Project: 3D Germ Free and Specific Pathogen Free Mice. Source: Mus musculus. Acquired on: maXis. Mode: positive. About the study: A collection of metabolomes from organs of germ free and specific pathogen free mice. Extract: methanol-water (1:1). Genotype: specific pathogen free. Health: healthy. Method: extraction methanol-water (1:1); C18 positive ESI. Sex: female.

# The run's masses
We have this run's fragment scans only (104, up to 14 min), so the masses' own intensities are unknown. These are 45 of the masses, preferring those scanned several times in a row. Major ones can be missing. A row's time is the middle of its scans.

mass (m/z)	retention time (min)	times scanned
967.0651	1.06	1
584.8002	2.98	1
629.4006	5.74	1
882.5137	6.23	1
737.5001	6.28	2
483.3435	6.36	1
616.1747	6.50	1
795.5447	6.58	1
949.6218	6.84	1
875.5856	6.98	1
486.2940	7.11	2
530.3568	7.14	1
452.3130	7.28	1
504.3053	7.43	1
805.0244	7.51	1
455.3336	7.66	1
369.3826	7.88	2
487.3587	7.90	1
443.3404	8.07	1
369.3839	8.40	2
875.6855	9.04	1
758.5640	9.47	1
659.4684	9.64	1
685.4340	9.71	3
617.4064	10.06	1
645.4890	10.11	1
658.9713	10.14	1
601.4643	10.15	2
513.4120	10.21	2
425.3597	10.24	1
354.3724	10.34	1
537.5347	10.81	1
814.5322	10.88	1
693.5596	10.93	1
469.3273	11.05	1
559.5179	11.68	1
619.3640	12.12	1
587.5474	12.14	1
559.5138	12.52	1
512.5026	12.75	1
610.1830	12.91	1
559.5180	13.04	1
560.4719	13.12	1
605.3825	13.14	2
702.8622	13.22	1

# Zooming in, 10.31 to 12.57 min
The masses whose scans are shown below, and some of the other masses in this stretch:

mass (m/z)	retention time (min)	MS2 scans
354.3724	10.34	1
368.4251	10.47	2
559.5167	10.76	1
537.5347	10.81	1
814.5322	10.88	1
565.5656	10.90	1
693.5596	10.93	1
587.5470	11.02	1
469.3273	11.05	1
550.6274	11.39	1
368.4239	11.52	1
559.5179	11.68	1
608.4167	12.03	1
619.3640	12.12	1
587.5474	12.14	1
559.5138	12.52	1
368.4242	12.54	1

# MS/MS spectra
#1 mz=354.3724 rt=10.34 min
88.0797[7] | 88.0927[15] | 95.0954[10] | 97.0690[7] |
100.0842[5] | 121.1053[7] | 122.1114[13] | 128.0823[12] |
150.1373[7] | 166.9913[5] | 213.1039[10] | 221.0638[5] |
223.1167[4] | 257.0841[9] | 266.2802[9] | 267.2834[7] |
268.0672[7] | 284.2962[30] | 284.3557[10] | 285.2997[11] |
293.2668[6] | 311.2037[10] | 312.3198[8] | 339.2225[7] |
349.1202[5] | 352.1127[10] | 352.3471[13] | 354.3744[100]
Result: Ion formula probably C23H48NO+.

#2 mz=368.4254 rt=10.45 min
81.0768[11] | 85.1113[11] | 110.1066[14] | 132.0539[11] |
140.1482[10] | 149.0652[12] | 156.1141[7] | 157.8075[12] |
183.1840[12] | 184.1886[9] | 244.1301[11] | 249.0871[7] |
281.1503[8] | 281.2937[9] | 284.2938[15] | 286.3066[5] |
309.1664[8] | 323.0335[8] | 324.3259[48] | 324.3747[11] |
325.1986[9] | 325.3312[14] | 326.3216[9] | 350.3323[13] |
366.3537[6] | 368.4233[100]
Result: Ion formula probably C25H54N+. A better scan would help confirm this. Some main peaks are unassigned, so the spectrum may be mixed.

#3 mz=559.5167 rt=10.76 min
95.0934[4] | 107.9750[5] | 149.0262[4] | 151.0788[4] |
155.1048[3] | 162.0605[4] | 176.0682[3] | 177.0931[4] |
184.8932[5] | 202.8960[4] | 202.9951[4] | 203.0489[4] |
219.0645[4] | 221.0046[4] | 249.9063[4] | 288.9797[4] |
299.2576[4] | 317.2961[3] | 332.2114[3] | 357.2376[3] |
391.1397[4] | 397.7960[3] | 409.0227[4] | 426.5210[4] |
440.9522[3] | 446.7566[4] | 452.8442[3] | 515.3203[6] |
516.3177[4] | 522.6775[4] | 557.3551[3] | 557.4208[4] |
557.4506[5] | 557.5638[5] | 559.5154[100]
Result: Ion formula probably C34H68N2NaO2+. Another ion of the same compound would help confirm this.

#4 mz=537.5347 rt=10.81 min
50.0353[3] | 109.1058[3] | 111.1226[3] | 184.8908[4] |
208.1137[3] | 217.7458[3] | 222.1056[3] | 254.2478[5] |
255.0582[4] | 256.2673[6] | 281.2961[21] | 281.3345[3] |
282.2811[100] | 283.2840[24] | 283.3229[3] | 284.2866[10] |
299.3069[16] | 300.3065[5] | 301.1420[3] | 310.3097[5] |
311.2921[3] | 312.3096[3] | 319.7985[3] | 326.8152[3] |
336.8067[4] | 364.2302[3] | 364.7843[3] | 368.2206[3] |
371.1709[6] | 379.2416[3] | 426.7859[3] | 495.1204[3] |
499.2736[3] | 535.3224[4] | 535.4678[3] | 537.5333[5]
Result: Ion formula probably C34H69N2O2+. A better scan would help confirm this.

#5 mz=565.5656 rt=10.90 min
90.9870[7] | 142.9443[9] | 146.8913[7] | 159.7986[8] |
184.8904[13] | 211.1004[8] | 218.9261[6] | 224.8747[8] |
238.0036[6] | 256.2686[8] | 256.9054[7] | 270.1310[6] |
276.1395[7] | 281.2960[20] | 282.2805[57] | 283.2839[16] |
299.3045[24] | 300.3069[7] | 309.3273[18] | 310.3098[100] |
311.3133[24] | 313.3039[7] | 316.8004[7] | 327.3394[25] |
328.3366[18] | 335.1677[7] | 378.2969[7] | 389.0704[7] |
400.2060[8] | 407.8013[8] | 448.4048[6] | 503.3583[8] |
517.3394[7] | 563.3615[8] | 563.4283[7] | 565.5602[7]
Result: Ion C36H73N2O2+, likely [M+H]+ of C36H72N2O2; structure open. Estimated probability 0.73. Class: Fatty Acyls.
Fragment ions: 565.5602: C36H73N2O2+ precursor | 310.3098: C20H40NO+ | 309.3273: C20H41N2+ | 299.3045: C18H39N2O+ | 282.2805: C18H36NO+ | 281.2960: C18H37N2+
Possible structures for C36H72N2O2 [M+H]+ (probability): 0.22 N-[2-(hexadecanoylamino)ethyl]octadecanamide, CCCCCCCCCCCCCCCCCC(=O)NCCNC(=O)CCCCCCCCCCCCCCC | 0.18 N-[4-(hexadecanoylamino)butyl]hexadecanamide, CCCCCCCCCCCCCCCC(=O)NCCCCNC(=O)CCCCCCCCCCCCCCC | 0.60 none of these

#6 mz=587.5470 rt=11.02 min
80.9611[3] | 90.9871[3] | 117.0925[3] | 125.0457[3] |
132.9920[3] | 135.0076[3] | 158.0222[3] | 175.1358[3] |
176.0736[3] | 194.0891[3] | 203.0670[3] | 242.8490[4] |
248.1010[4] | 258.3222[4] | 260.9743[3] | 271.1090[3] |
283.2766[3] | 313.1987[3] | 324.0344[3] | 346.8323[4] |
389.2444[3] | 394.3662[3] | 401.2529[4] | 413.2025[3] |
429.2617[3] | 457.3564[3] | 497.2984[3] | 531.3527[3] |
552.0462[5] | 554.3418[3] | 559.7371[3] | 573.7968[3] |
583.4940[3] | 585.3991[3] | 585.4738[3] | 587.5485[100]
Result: Ion formula probably C36H72N2NaO2+. Another ion of the same compound would help confirm this.

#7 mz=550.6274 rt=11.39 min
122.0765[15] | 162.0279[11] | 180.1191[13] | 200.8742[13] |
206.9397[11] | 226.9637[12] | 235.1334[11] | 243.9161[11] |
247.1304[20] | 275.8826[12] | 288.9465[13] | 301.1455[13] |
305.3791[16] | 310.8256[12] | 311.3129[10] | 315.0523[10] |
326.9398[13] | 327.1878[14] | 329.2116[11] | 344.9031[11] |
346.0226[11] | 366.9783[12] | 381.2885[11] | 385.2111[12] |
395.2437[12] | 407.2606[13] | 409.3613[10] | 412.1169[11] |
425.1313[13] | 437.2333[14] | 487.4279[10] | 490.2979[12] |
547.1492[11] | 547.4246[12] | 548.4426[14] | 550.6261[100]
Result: Ion formula probably C38H80N+. A better scan would help confirm this. Some main peaks are unassigned, so the spectrum may be mixed.

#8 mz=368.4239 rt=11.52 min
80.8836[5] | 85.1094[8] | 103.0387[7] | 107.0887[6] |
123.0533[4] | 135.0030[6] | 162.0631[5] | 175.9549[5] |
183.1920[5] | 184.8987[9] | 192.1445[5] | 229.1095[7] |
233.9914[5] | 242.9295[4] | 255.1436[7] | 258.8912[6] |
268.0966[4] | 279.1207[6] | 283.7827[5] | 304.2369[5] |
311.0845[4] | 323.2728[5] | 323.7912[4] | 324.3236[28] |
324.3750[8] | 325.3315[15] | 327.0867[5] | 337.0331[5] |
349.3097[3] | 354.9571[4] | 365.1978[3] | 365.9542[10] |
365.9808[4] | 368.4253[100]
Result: Ion formula probably C25H54N+. A better scan would help confirm this.

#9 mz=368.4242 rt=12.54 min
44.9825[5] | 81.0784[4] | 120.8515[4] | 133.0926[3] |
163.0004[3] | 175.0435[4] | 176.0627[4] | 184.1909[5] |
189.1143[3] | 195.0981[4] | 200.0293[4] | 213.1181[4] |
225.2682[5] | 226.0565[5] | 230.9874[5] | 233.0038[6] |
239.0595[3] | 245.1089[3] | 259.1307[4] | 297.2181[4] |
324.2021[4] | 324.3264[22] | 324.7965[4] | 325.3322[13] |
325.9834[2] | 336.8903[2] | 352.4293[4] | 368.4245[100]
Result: Ion formula probably C25H54N+. A better scan would help confirm this.

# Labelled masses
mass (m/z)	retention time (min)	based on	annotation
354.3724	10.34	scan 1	tentatively C23H48NO+
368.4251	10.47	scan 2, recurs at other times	tentatively C25H54N+ (the spectrum may be mixed) (perhaps background, or a peak's tail)
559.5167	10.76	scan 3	tentatively C34H68N2NaO2+
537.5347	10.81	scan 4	tentatively C34H69N2O2+
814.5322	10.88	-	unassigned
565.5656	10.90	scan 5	probably C36H72N2O2 [M+H]+
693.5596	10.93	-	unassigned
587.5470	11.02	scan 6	tentatively C36H72N2NaO2+
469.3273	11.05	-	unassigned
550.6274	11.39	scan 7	tentatively C38H80N+ (the spectrum may be mixed)
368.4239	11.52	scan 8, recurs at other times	tentatively C25H54N+ (perhaps background, or a peak's tail)
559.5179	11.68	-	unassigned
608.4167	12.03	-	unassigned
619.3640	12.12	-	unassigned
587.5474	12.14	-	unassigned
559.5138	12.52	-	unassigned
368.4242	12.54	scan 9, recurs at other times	tentatively C25H54N+ (perhaps background, or a peak's tail)